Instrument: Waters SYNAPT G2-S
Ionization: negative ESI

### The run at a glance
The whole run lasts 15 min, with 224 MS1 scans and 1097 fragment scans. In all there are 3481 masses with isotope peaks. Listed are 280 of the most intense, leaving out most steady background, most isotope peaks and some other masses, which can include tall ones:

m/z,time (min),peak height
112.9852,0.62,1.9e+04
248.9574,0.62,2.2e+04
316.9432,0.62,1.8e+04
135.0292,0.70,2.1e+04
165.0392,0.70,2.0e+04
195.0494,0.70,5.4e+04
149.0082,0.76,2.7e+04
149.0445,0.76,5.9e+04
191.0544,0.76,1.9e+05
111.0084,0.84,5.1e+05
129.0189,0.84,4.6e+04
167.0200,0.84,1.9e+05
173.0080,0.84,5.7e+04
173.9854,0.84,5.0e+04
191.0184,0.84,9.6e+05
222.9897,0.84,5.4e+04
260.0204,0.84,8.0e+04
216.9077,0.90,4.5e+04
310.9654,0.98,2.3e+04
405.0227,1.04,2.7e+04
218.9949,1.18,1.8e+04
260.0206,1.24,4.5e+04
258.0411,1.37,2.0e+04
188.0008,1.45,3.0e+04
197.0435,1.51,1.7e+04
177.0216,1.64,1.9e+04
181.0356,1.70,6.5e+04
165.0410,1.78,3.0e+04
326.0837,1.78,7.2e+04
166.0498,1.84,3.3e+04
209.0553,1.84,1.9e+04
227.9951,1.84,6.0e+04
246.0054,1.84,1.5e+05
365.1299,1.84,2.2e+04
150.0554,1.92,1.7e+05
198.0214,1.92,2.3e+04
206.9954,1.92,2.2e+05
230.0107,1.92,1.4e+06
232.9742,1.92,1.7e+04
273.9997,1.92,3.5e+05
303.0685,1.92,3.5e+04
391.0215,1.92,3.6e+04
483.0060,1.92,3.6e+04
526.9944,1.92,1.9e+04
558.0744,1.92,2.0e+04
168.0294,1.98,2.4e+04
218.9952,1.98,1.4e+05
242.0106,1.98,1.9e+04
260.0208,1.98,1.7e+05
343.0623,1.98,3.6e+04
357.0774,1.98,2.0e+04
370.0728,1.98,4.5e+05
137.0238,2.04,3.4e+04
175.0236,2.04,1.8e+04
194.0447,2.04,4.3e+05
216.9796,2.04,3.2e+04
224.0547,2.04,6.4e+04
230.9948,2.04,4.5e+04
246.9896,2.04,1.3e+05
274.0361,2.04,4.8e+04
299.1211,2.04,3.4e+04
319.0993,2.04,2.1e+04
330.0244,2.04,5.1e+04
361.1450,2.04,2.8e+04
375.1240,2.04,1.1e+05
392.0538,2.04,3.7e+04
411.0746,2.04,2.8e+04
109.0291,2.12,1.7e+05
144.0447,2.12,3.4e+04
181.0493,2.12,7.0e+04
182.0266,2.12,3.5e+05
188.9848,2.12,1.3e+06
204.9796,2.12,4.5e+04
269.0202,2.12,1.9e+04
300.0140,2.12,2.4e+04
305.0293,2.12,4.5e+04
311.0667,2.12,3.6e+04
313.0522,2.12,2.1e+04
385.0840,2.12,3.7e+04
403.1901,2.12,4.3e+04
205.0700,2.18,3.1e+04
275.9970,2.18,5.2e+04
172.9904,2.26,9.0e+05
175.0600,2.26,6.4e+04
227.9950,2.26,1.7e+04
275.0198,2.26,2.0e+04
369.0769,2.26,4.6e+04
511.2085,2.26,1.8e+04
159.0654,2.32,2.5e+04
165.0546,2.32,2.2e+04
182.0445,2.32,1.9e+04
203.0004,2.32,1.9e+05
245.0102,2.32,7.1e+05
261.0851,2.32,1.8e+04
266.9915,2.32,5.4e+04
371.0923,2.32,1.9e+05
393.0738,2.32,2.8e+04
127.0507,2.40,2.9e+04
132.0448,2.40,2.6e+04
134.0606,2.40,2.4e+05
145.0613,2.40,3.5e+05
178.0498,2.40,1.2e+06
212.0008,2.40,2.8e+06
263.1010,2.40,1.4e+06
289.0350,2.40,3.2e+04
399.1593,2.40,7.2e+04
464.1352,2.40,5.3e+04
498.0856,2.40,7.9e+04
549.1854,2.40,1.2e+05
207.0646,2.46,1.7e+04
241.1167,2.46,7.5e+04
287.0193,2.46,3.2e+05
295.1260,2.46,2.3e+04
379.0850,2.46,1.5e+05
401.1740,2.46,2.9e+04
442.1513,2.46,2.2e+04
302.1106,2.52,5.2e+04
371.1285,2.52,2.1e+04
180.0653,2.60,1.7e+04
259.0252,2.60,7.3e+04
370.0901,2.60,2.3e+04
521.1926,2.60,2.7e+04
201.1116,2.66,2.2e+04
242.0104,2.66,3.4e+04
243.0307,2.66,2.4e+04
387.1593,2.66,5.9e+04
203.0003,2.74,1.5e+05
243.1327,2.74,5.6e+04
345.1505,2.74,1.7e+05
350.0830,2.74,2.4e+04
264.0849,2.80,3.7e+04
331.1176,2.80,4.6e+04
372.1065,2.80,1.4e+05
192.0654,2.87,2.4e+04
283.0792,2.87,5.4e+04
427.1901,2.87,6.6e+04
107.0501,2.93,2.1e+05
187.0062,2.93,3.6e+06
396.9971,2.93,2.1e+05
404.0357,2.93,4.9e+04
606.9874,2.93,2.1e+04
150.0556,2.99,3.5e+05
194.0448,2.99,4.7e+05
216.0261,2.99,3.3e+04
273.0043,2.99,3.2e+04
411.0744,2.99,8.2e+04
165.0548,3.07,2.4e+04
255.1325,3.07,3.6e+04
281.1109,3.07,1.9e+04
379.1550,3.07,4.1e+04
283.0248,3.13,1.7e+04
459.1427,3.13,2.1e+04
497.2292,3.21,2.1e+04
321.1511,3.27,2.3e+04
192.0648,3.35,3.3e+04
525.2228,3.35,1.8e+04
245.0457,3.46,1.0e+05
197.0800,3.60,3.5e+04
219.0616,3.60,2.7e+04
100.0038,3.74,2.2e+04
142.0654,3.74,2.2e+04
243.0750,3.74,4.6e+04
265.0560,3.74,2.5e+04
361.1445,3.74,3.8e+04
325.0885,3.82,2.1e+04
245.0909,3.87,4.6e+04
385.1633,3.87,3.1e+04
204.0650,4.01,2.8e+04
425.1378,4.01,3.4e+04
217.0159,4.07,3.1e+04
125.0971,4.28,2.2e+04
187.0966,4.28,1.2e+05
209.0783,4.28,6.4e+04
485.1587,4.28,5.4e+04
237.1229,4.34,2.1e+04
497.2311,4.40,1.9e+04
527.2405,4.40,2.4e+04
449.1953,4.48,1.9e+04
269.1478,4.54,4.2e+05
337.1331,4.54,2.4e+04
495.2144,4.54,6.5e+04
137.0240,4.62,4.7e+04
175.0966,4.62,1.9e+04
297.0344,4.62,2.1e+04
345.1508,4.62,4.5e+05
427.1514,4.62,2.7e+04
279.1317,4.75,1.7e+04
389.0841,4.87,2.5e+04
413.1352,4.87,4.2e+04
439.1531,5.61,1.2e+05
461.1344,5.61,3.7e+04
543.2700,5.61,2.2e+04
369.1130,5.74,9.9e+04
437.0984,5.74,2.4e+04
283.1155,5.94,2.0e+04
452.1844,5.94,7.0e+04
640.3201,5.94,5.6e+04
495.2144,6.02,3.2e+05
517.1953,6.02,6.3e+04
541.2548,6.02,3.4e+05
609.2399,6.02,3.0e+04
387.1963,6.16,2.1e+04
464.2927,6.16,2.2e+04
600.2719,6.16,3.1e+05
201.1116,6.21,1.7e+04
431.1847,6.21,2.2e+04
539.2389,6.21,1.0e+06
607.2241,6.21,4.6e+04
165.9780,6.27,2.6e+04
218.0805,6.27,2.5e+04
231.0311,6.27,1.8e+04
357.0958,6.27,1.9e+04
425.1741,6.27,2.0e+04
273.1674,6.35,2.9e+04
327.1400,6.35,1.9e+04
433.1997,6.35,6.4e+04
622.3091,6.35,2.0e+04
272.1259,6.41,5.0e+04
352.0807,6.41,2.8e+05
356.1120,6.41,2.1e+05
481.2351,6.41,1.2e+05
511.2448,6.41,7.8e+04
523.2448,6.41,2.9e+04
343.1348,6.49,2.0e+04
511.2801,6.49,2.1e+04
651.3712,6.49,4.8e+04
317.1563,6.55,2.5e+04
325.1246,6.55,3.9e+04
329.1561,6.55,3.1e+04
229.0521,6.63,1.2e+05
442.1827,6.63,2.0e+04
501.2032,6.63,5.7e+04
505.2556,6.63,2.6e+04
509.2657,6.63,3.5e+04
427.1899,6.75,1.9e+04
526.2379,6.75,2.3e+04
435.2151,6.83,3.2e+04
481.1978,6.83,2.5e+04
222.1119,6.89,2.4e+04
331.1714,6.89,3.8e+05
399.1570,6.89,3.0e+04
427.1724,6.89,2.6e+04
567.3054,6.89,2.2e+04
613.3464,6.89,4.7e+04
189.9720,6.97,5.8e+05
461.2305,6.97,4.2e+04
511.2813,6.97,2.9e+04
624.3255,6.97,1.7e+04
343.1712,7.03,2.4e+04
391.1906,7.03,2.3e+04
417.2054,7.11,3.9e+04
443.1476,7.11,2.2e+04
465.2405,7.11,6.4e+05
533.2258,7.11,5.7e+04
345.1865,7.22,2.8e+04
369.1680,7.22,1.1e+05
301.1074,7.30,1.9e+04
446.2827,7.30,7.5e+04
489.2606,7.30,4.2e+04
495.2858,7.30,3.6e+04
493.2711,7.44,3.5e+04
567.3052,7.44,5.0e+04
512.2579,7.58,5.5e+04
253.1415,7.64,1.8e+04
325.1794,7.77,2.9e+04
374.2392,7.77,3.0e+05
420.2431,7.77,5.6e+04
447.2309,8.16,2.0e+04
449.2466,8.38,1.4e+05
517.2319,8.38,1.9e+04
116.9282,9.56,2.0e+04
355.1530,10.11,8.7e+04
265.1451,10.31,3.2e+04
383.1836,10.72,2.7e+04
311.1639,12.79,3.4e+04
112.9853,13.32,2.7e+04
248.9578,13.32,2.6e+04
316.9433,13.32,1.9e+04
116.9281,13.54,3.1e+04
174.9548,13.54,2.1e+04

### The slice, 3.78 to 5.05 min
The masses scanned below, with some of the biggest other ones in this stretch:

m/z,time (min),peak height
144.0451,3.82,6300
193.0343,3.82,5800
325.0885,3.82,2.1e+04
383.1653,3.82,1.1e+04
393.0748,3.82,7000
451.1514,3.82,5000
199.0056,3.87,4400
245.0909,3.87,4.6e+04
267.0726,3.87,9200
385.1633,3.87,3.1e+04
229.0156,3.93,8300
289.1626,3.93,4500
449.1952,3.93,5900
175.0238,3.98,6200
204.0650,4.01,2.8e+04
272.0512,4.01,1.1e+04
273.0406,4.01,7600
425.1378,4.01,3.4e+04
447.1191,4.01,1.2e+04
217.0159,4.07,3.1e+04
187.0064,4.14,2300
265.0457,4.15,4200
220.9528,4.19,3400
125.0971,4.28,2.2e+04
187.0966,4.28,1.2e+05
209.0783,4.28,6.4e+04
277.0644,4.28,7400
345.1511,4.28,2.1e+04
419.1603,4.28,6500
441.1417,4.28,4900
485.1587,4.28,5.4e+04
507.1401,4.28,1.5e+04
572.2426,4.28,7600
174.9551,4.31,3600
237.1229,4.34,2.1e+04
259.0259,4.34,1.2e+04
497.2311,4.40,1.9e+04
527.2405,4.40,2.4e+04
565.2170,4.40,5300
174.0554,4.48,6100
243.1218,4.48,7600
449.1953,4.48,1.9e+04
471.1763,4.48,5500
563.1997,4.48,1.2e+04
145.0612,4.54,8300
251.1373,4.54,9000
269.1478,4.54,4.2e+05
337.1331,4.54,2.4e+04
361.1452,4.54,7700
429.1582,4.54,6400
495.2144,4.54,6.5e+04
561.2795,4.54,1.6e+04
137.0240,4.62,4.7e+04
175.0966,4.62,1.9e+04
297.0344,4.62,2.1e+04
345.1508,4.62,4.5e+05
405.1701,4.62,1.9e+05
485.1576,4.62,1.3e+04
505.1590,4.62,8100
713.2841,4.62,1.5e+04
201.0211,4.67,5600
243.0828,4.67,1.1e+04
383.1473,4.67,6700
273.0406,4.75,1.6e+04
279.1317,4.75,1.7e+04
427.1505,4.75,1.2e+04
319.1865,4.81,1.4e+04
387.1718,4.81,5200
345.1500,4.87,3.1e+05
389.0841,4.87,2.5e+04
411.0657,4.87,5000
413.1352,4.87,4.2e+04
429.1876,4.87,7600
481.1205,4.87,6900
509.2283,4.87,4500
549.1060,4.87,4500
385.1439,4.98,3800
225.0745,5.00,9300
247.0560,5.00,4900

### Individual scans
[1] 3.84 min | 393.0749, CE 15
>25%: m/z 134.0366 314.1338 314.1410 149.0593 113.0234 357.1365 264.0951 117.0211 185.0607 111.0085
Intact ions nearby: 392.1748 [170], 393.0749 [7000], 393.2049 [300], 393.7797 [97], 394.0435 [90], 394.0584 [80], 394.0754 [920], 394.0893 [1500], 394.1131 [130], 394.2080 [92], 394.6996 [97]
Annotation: No formula scored well. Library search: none.

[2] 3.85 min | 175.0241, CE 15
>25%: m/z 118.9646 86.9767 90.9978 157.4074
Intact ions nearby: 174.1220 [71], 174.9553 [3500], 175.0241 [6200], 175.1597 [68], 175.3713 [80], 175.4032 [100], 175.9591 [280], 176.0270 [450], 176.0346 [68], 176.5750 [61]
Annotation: Ion formula probably C6H7O6-. Possibly formed in the source. Some main peaks are unassigned, so the spectrum may be mixed.

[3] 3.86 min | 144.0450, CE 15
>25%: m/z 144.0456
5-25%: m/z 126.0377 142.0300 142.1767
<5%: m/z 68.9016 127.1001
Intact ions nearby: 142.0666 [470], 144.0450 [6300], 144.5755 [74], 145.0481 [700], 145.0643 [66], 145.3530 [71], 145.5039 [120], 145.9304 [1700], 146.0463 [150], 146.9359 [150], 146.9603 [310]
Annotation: Ion C9H6NO-, likely [M-H]- of C9H7NO; structure open.

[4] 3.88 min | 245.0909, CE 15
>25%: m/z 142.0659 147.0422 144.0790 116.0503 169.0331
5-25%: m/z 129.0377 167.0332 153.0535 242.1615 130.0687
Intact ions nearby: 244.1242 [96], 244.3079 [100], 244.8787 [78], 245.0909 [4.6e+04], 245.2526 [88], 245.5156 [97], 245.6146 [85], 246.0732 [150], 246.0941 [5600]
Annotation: Ion formula probably C13H13N2O3-. A better scan would help confirm this. Some main peaks are unassigned, so the spectrum may be mixed.

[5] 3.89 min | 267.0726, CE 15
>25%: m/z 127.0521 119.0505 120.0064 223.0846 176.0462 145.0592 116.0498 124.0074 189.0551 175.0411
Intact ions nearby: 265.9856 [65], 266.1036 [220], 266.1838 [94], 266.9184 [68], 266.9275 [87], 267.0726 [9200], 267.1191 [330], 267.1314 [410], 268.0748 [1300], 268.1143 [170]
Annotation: Ion formula probably C13H12N2NaO3-. Another ion of the same compound would help confirm this.
Peak formulas, by exact mass:
116.0498 = C8H6N-
119.0505 = C8H7O-
120.0064 = C4H3NNaO2-
175.0411 = C10H7O3-
223.0846 = C12H12N2NaO-

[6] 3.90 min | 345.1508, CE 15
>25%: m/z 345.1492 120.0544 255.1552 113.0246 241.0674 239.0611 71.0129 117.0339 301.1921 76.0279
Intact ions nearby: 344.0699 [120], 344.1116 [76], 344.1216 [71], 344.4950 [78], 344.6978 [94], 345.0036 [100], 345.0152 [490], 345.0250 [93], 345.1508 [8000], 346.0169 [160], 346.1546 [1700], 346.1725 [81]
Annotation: No formula scored well. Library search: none.

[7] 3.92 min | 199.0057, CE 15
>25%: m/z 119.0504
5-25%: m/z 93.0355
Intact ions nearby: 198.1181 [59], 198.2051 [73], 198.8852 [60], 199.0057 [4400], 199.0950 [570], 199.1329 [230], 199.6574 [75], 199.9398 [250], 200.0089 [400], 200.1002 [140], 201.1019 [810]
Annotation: Ion C8H7O4S-, likely [M-H]- of C8H8O4S; structure open.
Chance of each structure for C8H8O4S [M-H]-:
4-vinylphenol sulfate, C=Cc1ccc(OS(=O)(=O)O)cc1, p=0.21
other, p=0.79
Peak formulas, by exact mass:
93.0355 = C6H5O-
119.0504 = C8H7O-

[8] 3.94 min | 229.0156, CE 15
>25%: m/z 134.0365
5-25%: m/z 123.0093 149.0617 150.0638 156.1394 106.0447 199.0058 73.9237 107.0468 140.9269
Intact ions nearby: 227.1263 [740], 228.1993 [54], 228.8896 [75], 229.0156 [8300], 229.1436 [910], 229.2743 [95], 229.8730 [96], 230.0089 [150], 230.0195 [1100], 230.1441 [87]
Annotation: Ion C9H9O5S-, likely [M-H]- of C9H10O5S; structure open. A better scan would help confirm this.
Chance of each structure for C9H10O5S [M-H]-:
CC=Cc1cc(O)cc(OS(=O)(=O)O)c1 (in silico), p=0.11
other, p=0.89
Peak formulas, by exact mass:
149.0617 = C9H9O2-
199.0058 = C8H7O4S-

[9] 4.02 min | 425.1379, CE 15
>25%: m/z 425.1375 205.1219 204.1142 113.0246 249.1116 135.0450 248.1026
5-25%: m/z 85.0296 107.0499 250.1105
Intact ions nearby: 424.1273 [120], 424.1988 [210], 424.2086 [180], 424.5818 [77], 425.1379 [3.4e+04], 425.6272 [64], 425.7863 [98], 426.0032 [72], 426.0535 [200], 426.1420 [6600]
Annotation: Candidate ion formulas, none certain: C22H22ClN4O3-, score 0.13. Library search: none.

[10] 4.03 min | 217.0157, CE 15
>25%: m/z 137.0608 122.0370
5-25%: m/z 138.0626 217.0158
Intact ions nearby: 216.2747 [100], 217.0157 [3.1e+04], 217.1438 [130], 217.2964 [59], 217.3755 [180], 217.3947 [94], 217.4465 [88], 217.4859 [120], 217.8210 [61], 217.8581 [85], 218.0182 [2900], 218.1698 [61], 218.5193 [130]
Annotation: Ion C8H9O5S-, likely [M-H]- of C8H10O5S; structure open. Class: Organic sulfuric acids and derivatives.
Chance of each structure for C8H10O5S [M-H]-:
(5-ethyl-2-hydroxyphenyl)oxidanesulfonic acid, CCc1ccc(O)c(OS(=O)(=O)O)c1, p=0.18
2-methoxy-4-methylphenol sulfate, COc1cc(C)ccc1OS(=O)(=O)O, p=0.06
(4-ethyl-2-hydroxyphenyl) hydrogen sulfate, CCc1ccc(OS(=O)(=O)O)c(O)c1 (in silico), p=0.04
other, p=0.72
Peak formulas, by exact mass:
137.0608 = C8H9O2-
217.0158 = C8H9O5S- precursor

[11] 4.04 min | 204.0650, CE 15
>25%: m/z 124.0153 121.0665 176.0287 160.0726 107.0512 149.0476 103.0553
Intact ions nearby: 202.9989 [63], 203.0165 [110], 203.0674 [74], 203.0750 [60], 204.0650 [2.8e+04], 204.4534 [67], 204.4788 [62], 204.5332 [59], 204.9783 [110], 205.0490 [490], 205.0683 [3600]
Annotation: Ion C11H10NO3-, likely [M-H]- of C11H11NO3; structure open. A better scan would help confirm this.
Chance of each structure for C11H11NO3 [M-H]-:
N-Cinnamoylglycine, O=C(O)CNC(=O)C=Cc1ccccc1, p=0.18
other, p=0.82
Peak formulas, by exact mass:
103.0553 = C8H7-
107.0512 = C7H7O-
121.0665 = C8H9O-

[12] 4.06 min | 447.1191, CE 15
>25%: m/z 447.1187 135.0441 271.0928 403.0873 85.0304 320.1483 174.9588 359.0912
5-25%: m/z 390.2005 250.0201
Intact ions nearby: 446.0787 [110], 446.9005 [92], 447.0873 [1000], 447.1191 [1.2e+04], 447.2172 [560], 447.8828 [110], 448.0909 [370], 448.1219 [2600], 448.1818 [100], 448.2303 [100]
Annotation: No formula scored well. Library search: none.

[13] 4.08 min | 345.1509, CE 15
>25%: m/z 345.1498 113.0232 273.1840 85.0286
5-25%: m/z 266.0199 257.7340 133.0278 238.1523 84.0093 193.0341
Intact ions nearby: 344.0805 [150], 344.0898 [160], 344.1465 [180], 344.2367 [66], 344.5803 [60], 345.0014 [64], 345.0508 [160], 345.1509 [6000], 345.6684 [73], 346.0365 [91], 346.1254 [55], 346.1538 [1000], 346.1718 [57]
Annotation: No formula scored well. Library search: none.

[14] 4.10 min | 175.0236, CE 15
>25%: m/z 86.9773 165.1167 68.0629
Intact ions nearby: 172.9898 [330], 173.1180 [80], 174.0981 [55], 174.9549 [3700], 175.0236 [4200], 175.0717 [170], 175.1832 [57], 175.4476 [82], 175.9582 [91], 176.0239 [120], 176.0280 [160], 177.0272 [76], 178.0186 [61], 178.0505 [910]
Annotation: Ion formula probably C6H7O6-. A better scan would help confirm this. Some main peaks are unassigned, so the spectrum may be mixed. The spectrum may be mixed.

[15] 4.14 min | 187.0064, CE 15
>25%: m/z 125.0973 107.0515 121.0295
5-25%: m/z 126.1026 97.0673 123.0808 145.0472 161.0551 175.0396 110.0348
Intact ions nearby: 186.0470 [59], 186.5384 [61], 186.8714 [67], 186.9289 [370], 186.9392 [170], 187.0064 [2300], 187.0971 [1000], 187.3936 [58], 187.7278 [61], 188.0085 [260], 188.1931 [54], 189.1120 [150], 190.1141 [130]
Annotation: The ion is C7H7O4S-. A better scan would help confirm this. Some main peaks are unassigned, so the spectrum may be mixed. The spectrum may be mixed.

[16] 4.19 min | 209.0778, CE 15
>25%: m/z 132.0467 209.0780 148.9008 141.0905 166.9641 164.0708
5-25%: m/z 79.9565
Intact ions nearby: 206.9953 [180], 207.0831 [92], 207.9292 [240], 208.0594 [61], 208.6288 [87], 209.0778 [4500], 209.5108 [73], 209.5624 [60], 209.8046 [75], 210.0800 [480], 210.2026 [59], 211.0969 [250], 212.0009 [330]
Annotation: Ion formula probably C9H14NaO4-. Another ion of the same compound would help confirm this. Some main peaks are unassigned, so the spectrum may be mixed.

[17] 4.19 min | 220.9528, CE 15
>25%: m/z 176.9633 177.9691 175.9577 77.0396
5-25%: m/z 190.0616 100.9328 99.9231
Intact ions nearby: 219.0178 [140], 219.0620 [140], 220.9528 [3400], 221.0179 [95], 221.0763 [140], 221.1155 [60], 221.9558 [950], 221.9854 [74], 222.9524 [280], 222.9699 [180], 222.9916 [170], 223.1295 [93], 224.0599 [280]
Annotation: Losses from the precursor: CO2 to 176.9633. No formula scored well. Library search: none.

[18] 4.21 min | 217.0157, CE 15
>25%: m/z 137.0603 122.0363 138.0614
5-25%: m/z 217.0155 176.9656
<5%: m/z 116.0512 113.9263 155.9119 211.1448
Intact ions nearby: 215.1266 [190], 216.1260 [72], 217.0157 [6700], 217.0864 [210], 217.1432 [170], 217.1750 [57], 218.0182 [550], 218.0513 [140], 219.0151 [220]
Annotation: Ion C8H9O5S-, likely [M-H]- of C8H10O5S; structure open. Class: Organic sulfuric acids and derivatives. A better scan would help confirm this.
Chance of each structure for C8H10O5S [M-H]-:
(5-ethyl-2-hydroxyphenyl)oxidanesulfonic acid, CCc1ccc(O)c(OS(=O)(=O)O)c1, p=0.14
2-methoxy-4-methylphenol sulfate, COc1cc(C)ccc1OS(=O)(=O)O, p=0.07
other, p=0.79
Peak formulas, by exact mass:
137.0603 = C8H9O2-
217.0155 = C8H9O5S- precursor

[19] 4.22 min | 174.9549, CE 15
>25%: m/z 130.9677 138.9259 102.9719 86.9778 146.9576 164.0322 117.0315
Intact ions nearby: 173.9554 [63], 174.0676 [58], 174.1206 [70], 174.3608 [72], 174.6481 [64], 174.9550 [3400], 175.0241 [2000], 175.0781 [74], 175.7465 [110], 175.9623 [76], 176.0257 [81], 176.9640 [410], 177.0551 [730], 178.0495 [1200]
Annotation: Likely inorganic or metal-containing ion.

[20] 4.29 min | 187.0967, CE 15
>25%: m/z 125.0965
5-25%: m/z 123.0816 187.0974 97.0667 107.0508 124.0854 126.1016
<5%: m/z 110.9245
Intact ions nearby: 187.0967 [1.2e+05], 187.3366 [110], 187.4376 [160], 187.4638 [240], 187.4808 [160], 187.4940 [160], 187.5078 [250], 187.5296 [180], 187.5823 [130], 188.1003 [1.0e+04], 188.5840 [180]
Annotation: Tentative: Azelaic acid (C9H16O4, [M-H]-), O=C(O)CCCCCCCC(=O)O, or a close isomer. Compound class: Fatty Acyls.
Peak formulas, by exact mass:
97.0667 = C6H9O-
123.0816 = C8H11O-
125.0965 = C8H13O-
187.0974 = C9H15O4- precursor

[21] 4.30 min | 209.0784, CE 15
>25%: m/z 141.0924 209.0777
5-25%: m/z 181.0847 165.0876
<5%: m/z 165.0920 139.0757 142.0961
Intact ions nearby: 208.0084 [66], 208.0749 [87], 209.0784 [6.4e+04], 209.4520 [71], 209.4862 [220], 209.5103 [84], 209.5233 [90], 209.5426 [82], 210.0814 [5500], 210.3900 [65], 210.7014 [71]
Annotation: Comes out with scan 20, and together they fit one molecule, C9H16O4, as [M-H]- there and [M+Na-2H]- here. That would make the ion C9H14NaO4-.
Peak formulas, by exact mass:
139.0757 = C8H11O2-
141.0924 = C8H13O2-
181.0847 = C8H14NaO3-
209.0777 = C9H14NaO4- precursor

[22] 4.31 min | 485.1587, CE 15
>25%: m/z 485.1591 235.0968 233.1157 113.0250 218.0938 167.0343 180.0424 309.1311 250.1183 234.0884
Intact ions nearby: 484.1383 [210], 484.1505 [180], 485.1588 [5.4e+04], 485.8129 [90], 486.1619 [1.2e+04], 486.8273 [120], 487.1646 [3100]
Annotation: No formula scored well. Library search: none.

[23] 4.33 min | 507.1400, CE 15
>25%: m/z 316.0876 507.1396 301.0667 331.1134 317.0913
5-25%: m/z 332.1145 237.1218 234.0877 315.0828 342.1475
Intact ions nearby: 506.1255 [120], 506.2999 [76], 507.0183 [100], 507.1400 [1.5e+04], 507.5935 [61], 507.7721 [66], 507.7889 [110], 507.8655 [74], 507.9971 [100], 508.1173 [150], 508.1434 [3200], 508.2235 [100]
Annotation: No formula scored well. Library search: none.

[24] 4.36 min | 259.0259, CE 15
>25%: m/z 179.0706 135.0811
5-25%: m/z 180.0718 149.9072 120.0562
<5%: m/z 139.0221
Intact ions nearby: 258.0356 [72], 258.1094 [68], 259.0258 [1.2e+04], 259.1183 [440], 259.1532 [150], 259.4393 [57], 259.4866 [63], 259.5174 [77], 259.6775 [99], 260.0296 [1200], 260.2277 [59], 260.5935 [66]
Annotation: Ion C10H11O6S-, likely [M-H]- of C10H12O6S; structure open.
Peak formulas, by exact mass:
135.0811 = C9H11O-
139.0221 = C7H7OS-
179.0706 = C10H11O3-

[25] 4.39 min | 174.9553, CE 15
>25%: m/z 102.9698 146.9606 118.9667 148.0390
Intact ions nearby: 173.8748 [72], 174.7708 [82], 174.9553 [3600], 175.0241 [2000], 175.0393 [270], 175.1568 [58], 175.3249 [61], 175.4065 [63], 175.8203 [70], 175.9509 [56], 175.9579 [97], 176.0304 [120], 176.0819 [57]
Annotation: Likely inorganic or metal-containing ion. A better scan would help confirm this.

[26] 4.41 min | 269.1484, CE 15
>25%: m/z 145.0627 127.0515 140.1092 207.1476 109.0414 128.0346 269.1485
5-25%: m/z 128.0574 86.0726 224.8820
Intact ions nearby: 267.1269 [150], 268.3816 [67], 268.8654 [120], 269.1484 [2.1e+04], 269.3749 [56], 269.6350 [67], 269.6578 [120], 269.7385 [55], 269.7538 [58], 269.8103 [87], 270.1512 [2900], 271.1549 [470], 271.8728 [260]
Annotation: The ion is C13H21N2O4-. Class: Carboxylic acids and derivatives. A better scan would help confirm this.
Peak formulas, by exact mass:
109.0414 = C5H5N2O-
127.0515 = C5H7N2O2-
128.0346 = C5H6NO3-
140.1092 = C8H14NO-
145.0627 = C5H9N2O3-
269.1485 = C13H21N2O4- precursor

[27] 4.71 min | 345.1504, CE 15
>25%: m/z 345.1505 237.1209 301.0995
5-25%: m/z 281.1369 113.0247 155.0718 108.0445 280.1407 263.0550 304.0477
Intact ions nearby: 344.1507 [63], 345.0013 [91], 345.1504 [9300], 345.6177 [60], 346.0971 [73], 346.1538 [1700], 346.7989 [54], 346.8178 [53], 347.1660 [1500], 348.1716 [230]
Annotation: Losses from the precursor: CH2O2 + H2O to 281.1369. No formula scored well. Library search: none.

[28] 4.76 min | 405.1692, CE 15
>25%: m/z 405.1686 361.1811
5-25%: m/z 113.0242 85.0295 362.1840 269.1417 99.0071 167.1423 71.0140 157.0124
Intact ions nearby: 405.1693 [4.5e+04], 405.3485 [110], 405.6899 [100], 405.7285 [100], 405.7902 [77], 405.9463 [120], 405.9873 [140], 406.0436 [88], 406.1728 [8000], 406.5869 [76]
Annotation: Losses from the precursor: CO2 to 361.1811. No formula scored well. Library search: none.

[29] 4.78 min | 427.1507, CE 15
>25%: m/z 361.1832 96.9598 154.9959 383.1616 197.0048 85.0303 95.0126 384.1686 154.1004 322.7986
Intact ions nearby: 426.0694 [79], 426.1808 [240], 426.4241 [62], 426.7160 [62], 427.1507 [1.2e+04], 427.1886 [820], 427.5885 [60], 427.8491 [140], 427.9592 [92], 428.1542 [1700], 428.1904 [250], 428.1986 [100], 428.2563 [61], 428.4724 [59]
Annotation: Losses from the precursor: CO2 to 383.1616. No formula scored well. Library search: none.

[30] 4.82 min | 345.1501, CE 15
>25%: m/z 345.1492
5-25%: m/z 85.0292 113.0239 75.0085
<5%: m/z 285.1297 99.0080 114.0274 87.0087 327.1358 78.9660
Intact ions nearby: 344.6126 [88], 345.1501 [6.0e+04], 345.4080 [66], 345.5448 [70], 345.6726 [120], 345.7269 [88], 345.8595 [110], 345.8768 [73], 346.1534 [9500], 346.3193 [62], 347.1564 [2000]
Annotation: Losses from the precursor: C2H4O2 to 285.1297. No formula scored well. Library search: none.

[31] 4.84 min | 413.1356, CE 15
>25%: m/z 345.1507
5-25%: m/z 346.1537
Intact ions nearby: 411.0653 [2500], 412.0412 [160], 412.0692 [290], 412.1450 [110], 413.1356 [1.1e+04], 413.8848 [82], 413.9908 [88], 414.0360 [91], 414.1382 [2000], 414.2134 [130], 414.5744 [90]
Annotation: Candidate ion formulas, none certain: C18H25N2O7S-, score 0.13. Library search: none.

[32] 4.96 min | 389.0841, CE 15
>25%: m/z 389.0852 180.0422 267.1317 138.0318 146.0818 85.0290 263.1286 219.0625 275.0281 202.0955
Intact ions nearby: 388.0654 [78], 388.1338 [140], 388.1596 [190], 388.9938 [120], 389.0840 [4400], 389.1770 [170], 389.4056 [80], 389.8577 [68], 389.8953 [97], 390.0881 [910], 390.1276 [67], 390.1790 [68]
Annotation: No formula scored well. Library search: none.

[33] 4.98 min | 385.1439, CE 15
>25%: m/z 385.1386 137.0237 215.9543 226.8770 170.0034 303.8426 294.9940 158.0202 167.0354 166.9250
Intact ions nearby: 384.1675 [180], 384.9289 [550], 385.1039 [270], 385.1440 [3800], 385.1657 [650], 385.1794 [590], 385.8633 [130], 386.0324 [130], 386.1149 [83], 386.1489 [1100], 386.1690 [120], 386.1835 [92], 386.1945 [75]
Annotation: No formula scored well. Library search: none.

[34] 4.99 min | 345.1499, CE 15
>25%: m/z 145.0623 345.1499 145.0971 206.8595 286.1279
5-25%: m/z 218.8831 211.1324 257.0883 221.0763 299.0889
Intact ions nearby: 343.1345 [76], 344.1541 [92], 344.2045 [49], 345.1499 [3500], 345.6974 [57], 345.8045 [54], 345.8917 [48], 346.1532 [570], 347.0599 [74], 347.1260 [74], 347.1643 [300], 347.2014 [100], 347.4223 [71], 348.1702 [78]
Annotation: No formula scored well. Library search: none.

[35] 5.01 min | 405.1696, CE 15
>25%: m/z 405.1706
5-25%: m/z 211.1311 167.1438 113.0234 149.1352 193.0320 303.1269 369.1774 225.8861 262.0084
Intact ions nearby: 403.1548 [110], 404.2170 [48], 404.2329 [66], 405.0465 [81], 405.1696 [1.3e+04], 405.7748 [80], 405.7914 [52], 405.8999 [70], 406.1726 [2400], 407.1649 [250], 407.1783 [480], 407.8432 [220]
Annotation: No formula scored well. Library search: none.

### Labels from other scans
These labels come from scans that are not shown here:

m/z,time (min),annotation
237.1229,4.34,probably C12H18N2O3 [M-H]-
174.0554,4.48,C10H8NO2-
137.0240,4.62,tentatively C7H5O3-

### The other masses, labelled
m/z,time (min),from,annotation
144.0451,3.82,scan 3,probably C9H7NO [M-H]-
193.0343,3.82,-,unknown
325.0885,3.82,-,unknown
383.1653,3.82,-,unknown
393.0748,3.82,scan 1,unknown
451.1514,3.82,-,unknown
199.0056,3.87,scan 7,probably C8H8O4S [M-H]-
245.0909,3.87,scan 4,tentatively C13H13N2O3- (the spectrum may be mixed)
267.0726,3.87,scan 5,tentatively C13H12N2NaO3-
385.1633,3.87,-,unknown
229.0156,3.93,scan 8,probably C9H10O5S [M-H]-
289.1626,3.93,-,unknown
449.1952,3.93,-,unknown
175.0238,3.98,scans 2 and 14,tentatively C6H7O6- (the spectrum may be mixed)
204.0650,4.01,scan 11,probably C11H11NO3 [M-H]-
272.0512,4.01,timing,probably [M-H+HCOONa]- of the molecule that gives 204.0650 (C11H11NO3)
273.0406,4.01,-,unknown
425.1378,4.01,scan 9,unknown
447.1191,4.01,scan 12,unknown
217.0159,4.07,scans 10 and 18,probably C8H10O5S [M-H]-
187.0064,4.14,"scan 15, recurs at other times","probably C7H7O4S- (the spectrum may be mixed) (perhaps background, or a peak's tail)"
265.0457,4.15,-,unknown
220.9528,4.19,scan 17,unknown
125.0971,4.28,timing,probably an in-source fragment of the molecule that gives 187.0966 (tentatively Azelaic acid or an isomer)
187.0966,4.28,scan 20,"tentatively Azelaic acid or an isomer, C9H16O4 [M-H]-"
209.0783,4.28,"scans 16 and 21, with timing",probably [M+Na-2H]- of the molecule that gives 187.0966 (tentatively Azelaic acid or an isomer)
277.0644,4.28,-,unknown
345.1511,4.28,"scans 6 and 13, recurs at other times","unknown (perhaps background, or a peak's tail)"
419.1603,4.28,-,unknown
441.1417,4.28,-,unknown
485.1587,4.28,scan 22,unknown
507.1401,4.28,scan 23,unknown
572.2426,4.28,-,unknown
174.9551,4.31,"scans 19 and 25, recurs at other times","probably an inorganic or metal-containing ion (perhaps background, or a peak's tail)"
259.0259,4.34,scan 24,probably C10H12O6S [M-H]-
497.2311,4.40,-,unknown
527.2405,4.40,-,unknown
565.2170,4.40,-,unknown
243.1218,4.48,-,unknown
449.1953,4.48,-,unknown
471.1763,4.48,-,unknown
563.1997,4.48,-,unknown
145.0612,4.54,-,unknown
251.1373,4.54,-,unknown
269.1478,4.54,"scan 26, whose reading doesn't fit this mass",unknown
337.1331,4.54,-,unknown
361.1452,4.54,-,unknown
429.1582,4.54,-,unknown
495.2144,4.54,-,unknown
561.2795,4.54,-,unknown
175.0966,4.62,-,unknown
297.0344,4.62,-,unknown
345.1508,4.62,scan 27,unknown
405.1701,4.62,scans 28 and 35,unknown
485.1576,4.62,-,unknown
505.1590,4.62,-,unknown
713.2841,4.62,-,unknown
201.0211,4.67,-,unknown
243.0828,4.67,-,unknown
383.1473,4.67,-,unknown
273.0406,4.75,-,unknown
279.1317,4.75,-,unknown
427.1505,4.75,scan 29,unknown
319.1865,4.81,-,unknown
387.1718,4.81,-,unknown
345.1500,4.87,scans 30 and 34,unknown
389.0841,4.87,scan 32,unknown
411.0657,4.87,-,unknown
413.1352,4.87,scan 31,unknown
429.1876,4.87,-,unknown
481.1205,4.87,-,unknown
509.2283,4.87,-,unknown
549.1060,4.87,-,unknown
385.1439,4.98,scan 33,unknown
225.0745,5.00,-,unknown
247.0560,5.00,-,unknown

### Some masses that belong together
- At 4.01 min, 2 masses probably come from one molecule, C11H11NO3: 204.0650 [M-H]- and 272.0512 [M-H+HCOONa]-.
- At 4.28 min, 3 masses probably come from one molecule, tentatively Azelaic acid or an isomer (C9H16O4): 187.0966 [M-H]-, 209.0783 [M+Na-2H]- and 125.0971 fragment.